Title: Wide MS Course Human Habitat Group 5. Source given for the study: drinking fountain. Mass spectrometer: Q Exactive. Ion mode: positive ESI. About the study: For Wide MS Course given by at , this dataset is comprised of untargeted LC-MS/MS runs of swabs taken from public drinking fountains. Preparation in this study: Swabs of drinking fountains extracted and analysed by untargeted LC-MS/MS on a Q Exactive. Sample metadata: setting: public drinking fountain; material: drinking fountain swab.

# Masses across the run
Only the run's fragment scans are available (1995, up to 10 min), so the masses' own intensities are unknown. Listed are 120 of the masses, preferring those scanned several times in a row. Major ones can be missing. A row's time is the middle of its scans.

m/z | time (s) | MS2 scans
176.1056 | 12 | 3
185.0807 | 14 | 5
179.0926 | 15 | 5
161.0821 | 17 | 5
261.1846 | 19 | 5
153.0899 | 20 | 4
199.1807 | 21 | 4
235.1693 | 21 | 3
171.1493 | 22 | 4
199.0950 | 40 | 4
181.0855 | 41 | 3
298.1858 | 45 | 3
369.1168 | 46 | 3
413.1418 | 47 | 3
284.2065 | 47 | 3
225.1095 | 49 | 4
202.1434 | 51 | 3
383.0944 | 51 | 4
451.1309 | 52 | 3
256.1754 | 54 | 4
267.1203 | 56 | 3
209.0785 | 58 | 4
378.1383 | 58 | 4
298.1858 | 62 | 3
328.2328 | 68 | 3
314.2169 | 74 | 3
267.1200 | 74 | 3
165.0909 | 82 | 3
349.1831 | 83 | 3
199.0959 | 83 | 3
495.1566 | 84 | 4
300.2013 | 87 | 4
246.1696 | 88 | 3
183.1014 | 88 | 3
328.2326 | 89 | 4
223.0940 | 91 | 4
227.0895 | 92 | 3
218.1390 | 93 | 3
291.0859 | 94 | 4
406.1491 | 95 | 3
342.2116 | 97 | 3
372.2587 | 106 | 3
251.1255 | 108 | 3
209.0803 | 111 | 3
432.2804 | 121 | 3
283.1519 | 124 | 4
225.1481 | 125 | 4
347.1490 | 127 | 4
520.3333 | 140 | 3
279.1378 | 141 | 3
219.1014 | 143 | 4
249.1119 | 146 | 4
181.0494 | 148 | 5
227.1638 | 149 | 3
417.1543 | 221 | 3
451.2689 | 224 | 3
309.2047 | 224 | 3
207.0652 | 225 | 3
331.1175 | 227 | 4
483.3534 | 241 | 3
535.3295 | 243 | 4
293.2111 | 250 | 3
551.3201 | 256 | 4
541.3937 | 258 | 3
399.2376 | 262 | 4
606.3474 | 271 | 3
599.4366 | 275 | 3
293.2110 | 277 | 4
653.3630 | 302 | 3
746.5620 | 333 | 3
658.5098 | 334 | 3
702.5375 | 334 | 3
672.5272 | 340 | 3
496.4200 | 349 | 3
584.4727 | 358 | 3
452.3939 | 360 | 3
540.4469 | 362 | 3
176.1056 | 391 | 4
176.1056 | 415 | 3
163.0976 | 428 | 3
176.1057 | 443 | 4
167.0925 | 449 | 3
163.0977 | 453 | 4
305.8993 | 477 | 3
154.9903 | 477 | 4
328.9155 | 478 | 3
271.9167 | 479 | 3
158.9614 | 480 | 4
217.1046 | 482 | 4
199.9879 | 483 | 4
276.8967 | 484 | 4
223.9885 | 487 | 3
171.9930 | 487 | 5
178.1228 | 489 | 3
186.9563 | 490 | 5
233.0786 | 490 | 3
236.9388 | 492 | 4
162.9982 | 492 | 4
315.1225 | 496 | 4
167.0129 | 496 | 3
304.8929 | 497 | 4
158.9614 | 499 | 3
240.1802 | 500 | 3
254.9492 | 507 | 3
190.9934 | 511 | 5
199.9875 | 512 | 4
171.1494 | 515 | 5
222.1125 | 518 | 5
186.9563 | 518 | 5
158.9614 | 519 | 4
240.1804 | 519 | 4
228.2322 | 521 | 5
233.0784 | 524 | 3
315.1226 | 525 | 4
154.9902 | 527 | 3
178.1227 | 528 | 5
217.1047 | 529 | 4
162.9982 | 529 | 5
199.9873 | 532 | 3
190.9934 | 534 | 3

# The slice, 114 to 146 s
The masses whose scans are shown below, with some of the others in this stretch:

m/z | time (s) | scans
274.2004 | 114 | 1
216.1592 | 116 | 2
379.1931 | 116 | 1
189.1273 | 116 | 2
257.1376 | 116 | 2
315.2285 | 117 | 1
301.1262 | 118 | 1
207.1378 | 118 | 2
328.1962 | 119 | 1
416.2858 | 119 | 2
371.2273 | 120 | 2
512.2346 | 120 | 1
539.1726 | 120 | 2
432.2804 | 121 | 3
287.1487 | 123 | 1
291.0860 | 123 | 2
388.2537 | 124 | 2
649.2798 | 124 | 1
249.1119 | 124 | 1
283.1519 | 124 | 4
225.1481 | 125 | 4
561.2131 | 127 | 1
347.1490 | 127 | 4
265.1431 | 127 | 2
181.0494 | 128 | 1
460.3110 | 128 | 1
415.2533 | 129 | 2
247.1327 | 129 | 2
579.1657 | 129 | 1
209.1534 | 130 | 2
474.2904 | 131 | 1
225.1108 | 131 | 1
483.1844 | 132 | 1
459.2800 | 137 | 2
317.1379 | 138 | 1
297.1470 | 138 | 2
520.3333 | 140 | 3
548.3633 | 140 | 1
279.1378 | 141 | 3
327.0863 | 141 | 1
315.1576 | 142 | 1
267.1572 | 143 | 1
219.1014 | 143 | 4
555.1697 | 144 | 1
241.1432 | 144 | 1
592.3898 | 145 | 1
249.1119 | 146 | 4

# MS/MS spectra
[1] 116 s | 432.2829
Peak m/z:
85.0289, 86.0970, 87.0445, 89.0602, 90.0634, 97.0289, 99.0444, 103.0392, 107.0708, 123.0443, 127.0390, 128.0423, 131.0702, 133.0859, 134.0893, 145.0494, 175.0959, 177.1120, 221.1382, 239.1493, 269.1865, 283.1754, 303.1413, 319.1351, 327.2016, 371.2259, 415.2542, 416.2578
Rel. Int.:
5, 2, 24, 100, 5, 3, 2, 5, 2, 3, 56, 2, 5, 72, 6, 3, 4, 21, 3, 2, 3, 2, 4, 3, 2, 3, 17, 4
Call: Small ions: 131.0702 C6H11O3+, 127.0390 C6H7O3+, 89.0602 C4H9O2+, 87.0445 C4H7O2+, 85.0289 C4H5O2+.

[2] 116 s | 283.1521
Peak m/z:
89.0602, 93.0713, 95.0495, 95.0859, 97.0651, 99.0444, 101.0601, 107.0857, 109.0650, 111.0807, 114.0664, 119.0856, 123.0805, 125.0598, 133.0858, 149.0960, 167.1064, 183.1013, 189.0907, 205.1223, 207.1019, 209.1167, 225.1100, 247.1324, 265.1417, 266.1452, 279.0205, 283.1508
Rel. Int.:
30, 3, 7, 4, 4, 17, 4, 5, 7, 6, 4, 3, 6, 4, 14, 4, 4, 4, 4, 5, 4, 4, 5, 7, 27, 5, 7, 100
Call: Ion C13H24NaO5+, likely [M+Na]+ of C13H24O5; structure open. A better scan would help confirm this.
Peak formulas, by exact mass: 283.1508 C13H24NaO5+ precursor | 265.1417 C13H22NaO4+ | 225.1100 C10H18NaO4+ | 209.1167 C12H17O3+ | 205.1223 C13H17O2+ | 183.1013 C10H15O3+ | 167.1064 C10H15O2+ | 149.0960 C10H13O+ | 125.0598 C7H9O2+ | 123.0805 C8H11O+ | 119.0856 C9H11+ | 111.0807 C7H11O+ | 109.0650 C7H9O+ | 107.0857 C8H11+ | 101.0601 C5H9O2+ | 99.0444 C5H7O2+ | 97.0651 C6H9O+ | 95.0859 C7H11+ | 95.0495 C6H7O+ | 89.0602 C4H9O2+

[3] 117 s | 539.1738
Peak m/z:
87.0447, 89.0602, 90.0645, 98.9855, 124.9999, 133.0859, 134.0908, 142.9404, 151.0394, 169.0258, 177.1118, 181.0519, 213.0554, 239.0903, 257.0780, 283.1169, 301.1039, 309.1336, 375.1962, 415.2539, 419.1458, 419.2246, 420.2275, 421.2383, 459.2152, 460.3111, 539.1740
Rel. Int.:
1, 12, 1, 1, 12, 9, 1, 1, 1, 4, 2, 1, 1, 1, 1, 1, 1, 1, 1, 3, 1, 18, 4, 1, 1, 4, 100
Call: Small ions: 89.0602 C4H9O2+, 87.0447 C4H7O2+.

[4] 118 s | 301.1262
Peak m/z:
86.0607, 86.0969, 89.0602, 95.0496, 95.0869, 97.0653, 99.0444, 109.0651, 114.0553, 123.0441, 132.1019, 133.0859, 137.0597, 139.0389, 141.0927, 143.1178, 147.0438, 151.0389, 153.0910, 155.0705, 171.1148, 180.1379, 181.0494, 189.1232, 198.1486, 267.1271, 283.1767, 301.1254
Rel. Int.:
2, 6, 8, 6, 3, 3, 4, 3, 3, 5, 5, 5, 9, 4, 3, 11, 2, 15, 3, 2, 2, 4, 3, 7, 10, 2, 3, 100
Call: Small ions: 143.1178 C7H15N2O+, 139.0389 C7H7O3+, 132.1019 C6H14NO2+, 123.0441 C7H7O2+, 114.0553 C5H8NO2+, 109.0651 C7H9O+, 99.0444 C5H7O2+, 97.0653 C6H9O+, 95.0496 C6H7O+, 89.0602 C4H9O2+, 86.0969 C5H12N+, 86.0607 C4H8NO+.

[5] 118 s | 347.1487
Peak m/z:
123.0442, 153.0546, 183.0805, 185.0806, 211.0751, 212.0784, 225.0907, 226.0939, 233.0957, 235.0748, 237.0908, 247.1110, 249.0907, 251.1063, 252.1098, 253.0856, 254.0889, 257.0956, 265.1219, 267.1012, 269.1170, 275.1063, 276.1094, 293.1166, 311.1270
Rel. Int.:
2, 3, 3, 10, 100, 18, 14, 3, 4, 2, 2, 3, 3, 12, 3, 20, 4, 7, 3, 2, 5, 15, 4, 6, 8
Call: [M+H]+ of C19H22O6; a weak lead is Oc1ccc2cc1-c1cc(ccc1O)CC(O)C(O)CC(O)C(O)C2 or something close to it.
Peak formulas, by exact mass: 311.1270 C19H19O4+ | 293.1166 C19H17O3+ | 275.1063 C19H15O2+ | 269.1170 C17H17O3+ | 257.0956 C19H13O+ | 253.0856 C16H13O3+ | 251.1063 C17H15O2+ | 225.0907 C15H13O2+ | 211.0751 C14H11O2+ | 185.0806 C9H13O4+
Structure candidates for C19H22O6 [M+H]+, most likely first: Oc1ccc2cc1-c1cc(ccc1O)CC(O)C(O)CC(O)C(O)C2: 35% | Oc1ccc2cc1-c1cc(ccc1O)CC(O)C(O)C(O)CC(O)C2: 11% | not listed: 54%

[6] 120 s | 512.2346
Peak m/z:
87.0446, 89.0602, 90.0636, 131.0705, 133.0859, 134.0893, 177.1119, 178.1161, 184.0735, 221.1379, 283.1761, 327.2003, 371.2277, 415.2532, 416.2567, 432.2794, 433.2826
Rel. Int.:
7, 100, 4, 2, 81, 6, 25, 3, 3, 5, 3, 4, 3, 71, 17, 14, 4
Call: Likely O=S(=O)(O)OCCOCCOCCOCCOCCOCCOCCOCCOCCO (C18H38O13S, [M+NH4]+). Class: Organic sulfuric acids and derivatives.
Peak formulas, by exact mass: 415.2532 C18H39O10+ (piece *OCCOCCOCCOCCOCCOCCOCCOCCOCCO) | 221.1379 C10H21O5+ (piece *CCOCCOCCOCCOCCO) | 89.0602 C4H9O2+ (piece *CCOCCO) | 87.0446 C4H7O2+
Structure candidates for C18H38O13S [M+NH4]+, most likely first: O=S(=O)(O)OCCOCCOCCOCCOCCOCCOCCOCCOCCO: 71% | not listed: 29%

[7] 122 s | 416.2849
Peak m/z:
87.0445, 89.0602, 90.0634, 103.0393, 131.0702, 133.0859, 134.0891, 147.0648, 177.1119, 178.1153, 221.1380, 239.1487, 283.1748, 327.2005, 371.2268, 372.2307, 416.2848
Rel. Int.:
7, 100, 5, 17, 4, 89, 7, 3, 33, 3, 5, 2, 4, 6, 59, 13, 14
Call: Ion C18H42NO9+, likely [M+NH4]+ of C18H38O9; structure open. Class: Organooxygen compounds.
Peak formulas, by exact mass: 416.2848 C18H42NO9+ precursor | 371.2268 C16H35O9+ | 327.2005 C14H31O8+ | 283.1748 C12H27O7+ | 221.1380 C10H21O5+ | 103.0393 C4H7O3+ | 89.0602 C4H9O2+ | 87.0445 C4H7O2+
Structure candidates for C18H38O9 [M+NH4]+, most likely first: 3,6,9,12,15,18,21,24-octaoxahexacosan-1-ol, CCOCCOCCOCCOCCOCCOCCOCCOCCO: 41% | not listed: 59%

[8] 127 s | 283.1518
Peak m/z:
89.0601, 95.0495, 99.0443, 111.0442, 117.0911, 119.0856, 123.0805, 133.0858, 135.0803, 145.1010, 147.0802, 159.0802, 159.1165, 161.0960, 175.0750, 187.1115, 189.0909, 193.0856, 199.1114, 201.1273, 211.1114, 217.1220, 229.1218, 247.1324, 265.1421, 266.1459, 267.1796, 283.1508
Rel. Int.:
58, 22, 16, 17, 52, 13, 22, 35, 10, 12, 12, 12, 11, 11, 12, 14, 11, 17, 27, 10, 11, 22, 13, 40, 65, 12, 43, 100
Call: Tentative composition C13H24NaO5+. A better scan would help confirm this.
Peak formulas, by exact mass: 283.1508 C13H24NaO5+ precursor | 265.1421 C13H22NaO4+ | 187.1115 C13H15O+ | 161.0960 C11H13O+ | 159.1165 C12H15+ | 159.0802 C11H11O+ | 147.0802 C10H11O+ | 145.1010 C11H13+ | 135.0803 C9H11O+ | 123.0805 C8H11O+ | 119.0856 C9H11+ | 117.0911 C6H13O2+ | 111.0442 C6H7O2+ | 99.0443 C5H7O2+ | 95.0495 C6H7O+ | 89.0601 C4H9O2+

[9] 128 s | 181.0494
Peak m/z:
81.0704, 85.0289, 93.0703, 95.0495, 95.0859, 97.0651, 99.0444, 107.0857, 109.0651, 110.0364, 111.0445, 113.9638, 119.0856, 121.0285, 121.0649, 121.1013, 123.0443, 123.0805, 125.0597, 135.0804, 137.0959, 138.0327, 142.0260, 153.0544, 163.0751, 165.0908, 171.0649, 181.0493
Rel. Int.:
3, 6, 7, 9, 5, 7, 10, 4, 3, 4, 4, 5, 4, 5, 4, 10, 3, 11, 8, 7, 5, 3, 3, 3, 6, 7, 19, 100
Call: Composition C9H9O4+; not identified further.

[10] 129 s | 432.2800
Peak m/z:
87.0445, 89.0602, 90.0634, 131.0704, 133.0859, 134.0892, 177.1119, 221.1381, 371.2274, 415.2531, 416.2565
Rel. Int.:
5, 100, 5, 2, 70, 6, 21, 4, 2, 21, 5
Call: Likely Nonaethylene glycol, OCCOCCOCCOCCOCCOCCOCCOCCOCCO (C18H38O10, [M+NH4]+).
Peak formulas, by exact mass: 415.2531 C18H39O10+ | 89.0602 C4H9O2+ (piece *CCOCCO) | 87.0445 C4H7O2+
Structure candidates for C18H38O10 [M+NH4]+, most likely first: Nonaethylene glycol, OCCOCCOCCOCCOCCOCCOCCOCCOCCO: 88% | not listed: 12%

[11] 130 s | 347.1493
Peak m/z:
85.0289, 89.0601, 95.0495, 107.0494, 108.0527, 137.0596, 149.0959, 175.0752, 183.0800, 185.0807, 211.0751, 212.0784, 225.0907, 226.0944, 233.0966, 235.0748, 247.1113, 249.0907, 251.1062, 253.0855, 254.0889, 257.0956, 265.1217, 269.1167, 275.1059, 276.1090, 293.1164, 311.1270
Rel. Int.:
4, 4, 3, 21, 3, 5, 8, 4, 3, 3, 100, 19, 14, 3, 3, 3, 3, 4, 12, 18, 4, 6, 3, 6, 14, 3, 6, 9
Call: [M+H]+ of C19H22O6; a weak lead is Oc1ccc2cc1-c1cc(ccc1O)CC(O)C(O)CC(O)C(O)C2 or something close to it.
Peak formulas, by exact mass: 311.1270 C19H19O4+ | 293.1164 C19H17O3+ | 275.1059 C19H15O2+ | 269.1167 C17H17O3+ | 257.0956 C19H13O+ | 253.0855 C16H13O3+ | 251.1062 C17H15O2+ | 249.0907 C17H13O2+ | 225.0907 C15H13O2+ | 211.0751 C14H11O2+ | 149.0959 C10H13O+ | 137.0596 C8H9O2+ | 107.0494 C7H7O+ | 85.0289 C4H5O2+
Structure candidates for C19H22O6 [M+H]+, most likely first: Oc1ccc2cc1-c1cc(ccc1O)CC(O)C(O)CC(O)C(O)C2: 35% | Oc1ccc2cc1-c1cc(ccc1O)CC(O)C(O)C(O)CC(O)C2: 10% | not listed: 55%

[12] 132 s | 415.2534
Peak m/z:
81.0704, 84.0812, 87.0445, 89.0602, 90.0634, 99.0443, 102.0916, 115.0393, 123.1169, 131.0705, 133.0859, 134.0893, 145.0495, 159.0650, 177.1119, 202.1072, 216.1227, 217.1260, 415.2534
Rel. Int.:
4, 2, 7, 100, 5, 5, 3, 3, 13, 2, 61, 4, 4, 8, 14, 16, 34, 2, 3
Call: Likely Nonaethylene glycol, OCCOCCOCCOCCOCCOCCOCCOCCOCCO (C18H38O10, [M+H]+). Class: Organooxygen compounds.
Peak formulas, by exact mass: 415.2534 C18H39O10+ precursor | 159.0650 C7H11O4+ | 145.0495 C6H9O4+ | 123.1169 C9H15+ | 99.0443 C5H7O2+ | 89.0602 C4H9O2+ (piece *CCOCCO) | 87.0445 C4H7O2+
Structure candidates for C18H38O10 [M+H]+, most likely first: Nonaethylene glycol, OCCOCCOCCOCCOCCOCCOCCOCCOCCO: 86% | not listed: 14%

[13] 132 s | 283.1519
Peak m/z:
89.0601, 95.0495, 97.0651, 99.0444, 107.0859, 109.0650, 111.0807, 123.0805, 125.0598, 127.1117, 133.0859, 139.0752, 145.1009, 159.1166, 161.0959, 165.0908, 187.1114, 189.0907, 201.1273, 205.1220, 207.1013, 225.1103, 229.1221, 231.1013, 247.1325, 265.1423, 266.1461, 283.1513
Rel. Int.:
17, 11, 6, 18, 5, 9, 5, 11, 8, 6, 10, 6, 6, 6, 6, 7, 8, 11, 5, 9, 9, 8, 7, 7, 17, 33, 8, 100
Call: Ion C13H24NaO5+, likely [M+Na]+ of C13H24O5; structure open. A better scan would help confirm this.
Peak formulas, by exact mass: 283.1513 C13H24NaO5+ precursor | 225.1103 C10H18NaO4+ | 205.1220 C13H17O2+ | 187.1114 C13H15O+ | 165.0908 C10H13O2+ | 161.0959 C11H13O+ | 159.1166 C12H15+ | 145.1009 C11H13+ | 139.0752 C8H11O2+ | 127.1117 C8H15O+ | 125.0598 C7H9O2+ | 123.0805 C8H11O+ | 111.0807 C7H11O+ | 109.0650 C7H9O+ | 107.0859 C8H11+ | 99.0444 C5H7O2+ | 97.0651 C6H9O+ | 95.0495 C6H7O+ | 89.0601 C4H9O2+

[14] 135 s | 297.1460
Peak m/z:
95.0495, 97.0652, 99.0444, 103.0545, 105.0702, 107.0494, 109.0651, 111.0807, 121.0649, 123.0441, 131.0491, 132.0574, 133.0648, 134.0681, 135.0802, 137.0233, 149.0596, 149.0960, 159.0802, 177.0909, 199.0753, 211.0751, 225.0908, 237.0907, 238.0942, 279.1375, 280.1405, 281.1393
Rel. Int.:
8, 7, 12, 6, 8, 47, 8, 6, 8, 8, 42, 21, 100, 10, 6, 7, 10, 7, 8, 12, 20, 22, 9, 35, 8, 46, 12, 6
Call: Small ions: 149.0960 C10H13O+, 135.0802 C9H11O+, 123.0441 C7H7O2+, 121.0649 C8H9O+, 111.0807 C7H11O+, 109.0651 C7H9O+, 107.0494 C7H7O+, 105.0702 C8H9+, 103.0545 C8H7+, 99.0444 C5H7O2+, 97.0652 C6H9O+, 95.0495 C6H7O+.

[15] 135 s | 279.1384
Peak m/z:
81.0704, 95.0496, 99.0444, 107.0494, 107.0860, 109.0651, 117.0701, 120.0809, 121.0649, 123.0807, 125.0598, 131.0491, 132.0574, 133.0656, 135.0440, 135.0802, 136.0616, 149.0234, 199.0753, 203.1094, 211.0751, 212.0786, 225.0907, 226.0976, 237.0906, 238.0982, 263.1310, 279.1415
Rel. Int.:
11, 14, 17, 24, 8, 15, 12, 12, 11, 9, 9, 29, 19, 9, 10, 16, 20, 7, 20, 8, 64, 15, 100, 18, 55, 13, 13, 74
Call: Formula candidates: C19H19O2+, score 0.45. Losses from the precursor: C3H6 to 237.0906, C5H8 to 211.0751. Small ions: 136.0616 C5H6N5+, 135.0802 C9H11O+, 121.0649 C8H9O+, 120.0809 C8H10N+, 117.0701 C9H9+, 109.0651 C7H9O+, 107.0860 C8H11+, 107.0494 C7H7O+, 99.0444 C5H7O2+, 95.0496 C6H7O+, 81.0704 C6H9+.

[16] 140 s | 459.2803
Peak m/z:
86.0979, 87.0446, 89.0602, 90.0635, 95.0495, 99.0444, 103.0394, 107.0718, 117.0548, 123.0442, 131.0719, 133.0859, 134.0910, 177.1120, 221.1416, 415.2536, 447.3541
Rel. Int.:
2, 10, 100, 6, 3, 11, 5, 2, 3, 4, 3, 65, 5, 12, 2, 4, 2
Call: Likely decaethylene glycol, OCCOCCOCCOCCOCCOCCOCCOCCOCCOCCO (C20H42O11, [M+H]+). Class: Organooxygen compounds.
Peak formulas, by exact mass: 415.2536 C18H39O10+ | 103.0394 C4H7O3+ | 99.0444 C5H7O2+ | 89.0602 C4H9O2+ (piece *CCOCCO) | 87.0446 C4H7O2+
Structure candidates for C20H42O11 [M+H]+, most likely first: decaethylene glycol, OCCOCCOCCOCCOCCOCCOCCOCCOCCOCCO: 89% | not listed: 11%

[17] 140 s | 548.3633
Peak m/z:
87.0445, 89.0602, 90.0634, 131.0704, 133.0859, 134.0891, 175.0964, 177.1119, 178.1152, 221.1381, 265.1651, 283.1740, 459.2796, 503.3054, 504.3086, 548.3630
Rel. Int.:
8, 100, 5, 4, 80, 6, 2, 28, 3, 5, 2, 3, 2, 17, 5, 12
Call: Ion C24H54NO12+, likely [M+NH4]+ of C24H50O12; structure open.
Peak formulas, by exact mass: 548.3630 C24H54NO12+ precursor | 503.3054 C22H47O12+ | 221.1381 C10H21O5+ | 131.0704 C6H11O3+ | 89.0602 C4H9O2+ | 87.0445 C4H7O2+
Structure candidates for C24H50O12 [M+NH4]+, most likely first: CCOCCOCCOCCOCCOCCOCCOCCOCCOCCOCCOCCO (in silico): 13% | not listed: 87%

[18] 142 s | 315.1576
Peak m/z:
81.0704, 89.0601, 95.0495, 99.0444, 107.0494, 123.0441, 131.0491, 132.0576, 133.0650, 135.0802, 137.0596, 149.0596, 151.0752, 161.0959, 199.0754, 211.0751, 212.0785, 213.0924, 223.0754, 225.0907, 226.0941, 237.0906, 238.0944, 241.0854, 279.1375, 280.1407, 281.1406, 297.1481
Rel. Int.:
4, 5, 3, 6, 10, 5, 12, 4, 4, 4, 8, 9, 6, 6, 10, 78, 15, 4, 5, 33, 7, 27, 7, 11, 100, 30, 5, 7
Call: [M+H]+ of C19H22O4; a weak lead is Oc1ccc2cc1Oc1ccc(cc1)CCC(O)CC(O)CC2 or something close to it.
Peak formulas, by exact mass: 297.1481 C19H21O3+ | 279.1375 C19H19O2+ | 241.0854 C15H13O3+ | 237.0906 C16H13O2+ | 225.0907 C15H13O2+ | 211.0751 C14H11O2+ | 199.0754 C13H11O2+ | 161.0959 C11H13O+ | 151.0752 C9H11O2+ | 149.0596 C9H9O2+ | 137.0596 C8H9O2+ | 131.0491 C9H7O+ | 123.0441 C7H7O2+ | 107.0494 C7H7O+ | 99.0444 C5H7O2+
Structure candidates for C19H22O4 [M+H]+, most likely first: Oc1ccc2cc1Oc1ccc(cc1)CCC(O)CC(O)CC2: 32% | Oc1ccc2cc1Oc1ccc(cc1)CCCCC(O)C(O)C2 (in silico): 4% | Oc1ccc2cc1Oc1ccc(cc1)C(O)CCCC(O)CC2: 4% | Oc1ccc2cc1Oc1ccc(cc1)C(O)CC(O)CCCC2: 3% | not listed: 57%

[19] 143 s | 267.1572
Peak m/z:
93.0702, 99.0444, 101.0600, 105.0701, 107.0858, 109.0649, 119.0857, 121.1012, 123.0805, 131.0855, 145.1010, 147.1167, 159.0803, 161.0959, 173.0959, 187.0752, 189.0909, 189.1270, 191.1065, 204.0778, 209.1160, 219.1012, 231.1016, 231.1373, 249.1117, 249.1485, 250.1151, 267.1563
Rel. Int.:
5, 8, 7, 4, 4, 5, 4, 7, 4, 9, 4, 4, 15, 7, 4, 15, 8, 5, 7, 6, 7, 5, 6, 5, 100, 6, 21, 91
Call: Small ions: 131.0855 C10H11+, 121.1012 C9H13+, 101.0600 C5H9O2+, 99.0444 C5H7O2+.

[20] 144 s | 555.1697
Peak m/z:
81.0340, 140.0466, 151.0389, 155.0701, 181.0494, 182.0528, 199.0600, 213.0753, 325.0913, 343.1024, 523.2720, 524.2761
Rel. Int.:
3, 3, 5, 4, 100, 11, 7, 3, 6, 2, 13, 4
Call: Ion C25H31O14+, likely [M+H]+ of C25H30O14; structure open. Class: Tannins.
Peak formulas, by exact mass: 325.0913 C15H17O8+ | 199.0600 C9H11O5+ | 181.0494 C9H9O4+ | 151.0389 C8H7O3+

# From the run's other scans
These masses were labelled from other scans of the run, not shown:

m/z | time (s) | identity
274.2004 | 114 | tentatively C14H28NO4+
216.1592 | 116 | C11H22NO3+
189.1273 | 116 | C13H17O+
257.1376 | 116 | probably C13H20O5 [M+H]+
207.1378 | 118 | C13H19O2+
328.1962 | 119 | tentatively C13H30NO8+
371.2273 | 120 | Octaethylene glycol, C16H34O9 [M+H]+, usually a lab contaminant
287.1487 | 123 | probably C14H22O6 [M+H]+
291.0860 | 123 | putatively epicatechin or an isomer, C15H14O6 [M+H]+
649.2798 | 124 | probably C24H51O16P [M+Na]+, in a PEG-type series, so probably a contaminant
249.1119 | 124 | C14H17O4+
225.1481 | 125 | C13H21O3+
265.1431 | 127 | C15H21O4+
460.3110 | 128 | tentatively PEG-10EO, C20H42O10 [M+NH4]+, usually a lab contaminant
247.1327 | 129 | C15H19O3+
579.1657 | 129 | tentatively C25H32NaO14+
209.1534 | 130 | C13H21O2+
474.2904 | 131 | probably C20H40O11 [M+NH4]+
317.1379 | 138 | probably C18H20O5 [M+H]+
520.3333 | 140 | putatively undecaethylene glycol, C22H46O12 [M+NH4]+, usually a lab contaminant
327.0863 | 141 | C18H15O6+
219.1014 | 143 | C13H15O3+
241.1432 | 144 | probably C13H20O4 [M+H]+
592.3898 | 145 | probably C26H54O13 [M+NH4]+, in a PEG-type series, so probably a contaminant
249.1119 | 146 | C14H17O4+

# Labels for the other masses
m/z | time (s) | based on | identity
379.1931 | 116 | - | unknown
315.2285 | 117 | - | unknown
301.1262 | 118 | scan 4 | unknown
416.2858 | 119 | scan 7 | probably C18H38O9 [M+NH4]+, in a PEG-type series, so probably a contaminant
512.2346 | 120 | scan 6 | likely O=S(=O)(O)OCCOCCOCCOCCOCCOCCOCCOCCOCCO, C18H38O13S [M+NH4]+, usually a lab contaminant
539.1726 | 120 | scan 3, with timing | probably [M+2Na-H]+ of the molecule that gives 512.2346 (likely O=S(=O)(O)OCCOCCOCCOCCOCCOCCOCCOCCOCCO), usually a lab contaminant
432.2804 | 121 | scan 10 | likely Nonaethylene glycol, C18H38O10 [M+NH4]+, usually a lab contaminant
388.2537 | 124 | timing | probably [M+NH4]+ of the molecule that gives 371.2273 (Octaethylene glycol), usually a lab contaminant
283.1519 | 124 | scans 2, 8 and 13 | probably C13H24O5 [M+Na]+
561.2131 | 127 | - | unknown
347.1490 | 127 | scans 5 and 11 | tentatively Oc1ccc2cc1-c1cc(ccc1O)CC(O)C(O)CC(O)C(O)C2 or an isomer, C19H22O6 [M+H]+
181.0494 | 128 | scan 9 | probably C9H9O4+
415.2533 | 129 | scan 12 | likely Nonaethylene glycol, C18H38O10 [M+H]+, usually a lab contaminant
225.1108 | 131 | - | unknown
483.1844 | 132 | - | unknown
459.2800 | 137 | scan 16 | likely decaethylene glycol, C20H42O11 [M+H]+, usually a lab contaminant
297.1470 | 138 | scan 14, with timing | probably [M+H-H2O]+ of the molecule that gives 315.1576 (tentatively Oc1ccc2cc1Oc1ccc(cc1)CCC(O)CC(O)CC2 or an isomer)
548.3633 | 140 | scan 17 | probably C24H50O12 [M+NH4]+, in a PEG-type series, so probably a contaminant
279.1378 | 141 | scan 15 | unknown
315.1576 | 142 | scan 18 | tentatively Oc1ccc2cc1Oc1ccc(cc1)CCC(O)CC(O)CC2 or an isomer, C19H22O4 [M+H]+
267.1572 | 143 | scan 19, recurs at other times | unknown (perhaps background, or a peak's tail)
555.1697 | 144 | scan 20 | probably C25H30O14 [M+H]+

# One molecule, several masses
- At 120 s, 2 masses probably come from one molecule, Octaethylene glycol (C16H34O9), usually a lab contaminant: 371.2273 [M+H]+ and 388.2537 [M+NH4]+.
- At 120 s, 2 masses probably come from one molecule, likely O=S(=O)(O)OCCOCCOCCOCCOCCOCCOCCOCCOCCO (C18H38O13S), usually a lab contaminant: 512.2346 [M+NH4]+ and 539.1726 [M+2Na-H]+.
- At 142 s, 2 masses probably come from one molecule, tentatively Oc1ccc2cc1Oc1ccc(cc1)CCC(O)CC(O)CC2 or an isomer (C19H22O4): 315.1576 [M+H]+ and 297.1470 [M+H-H2O]+.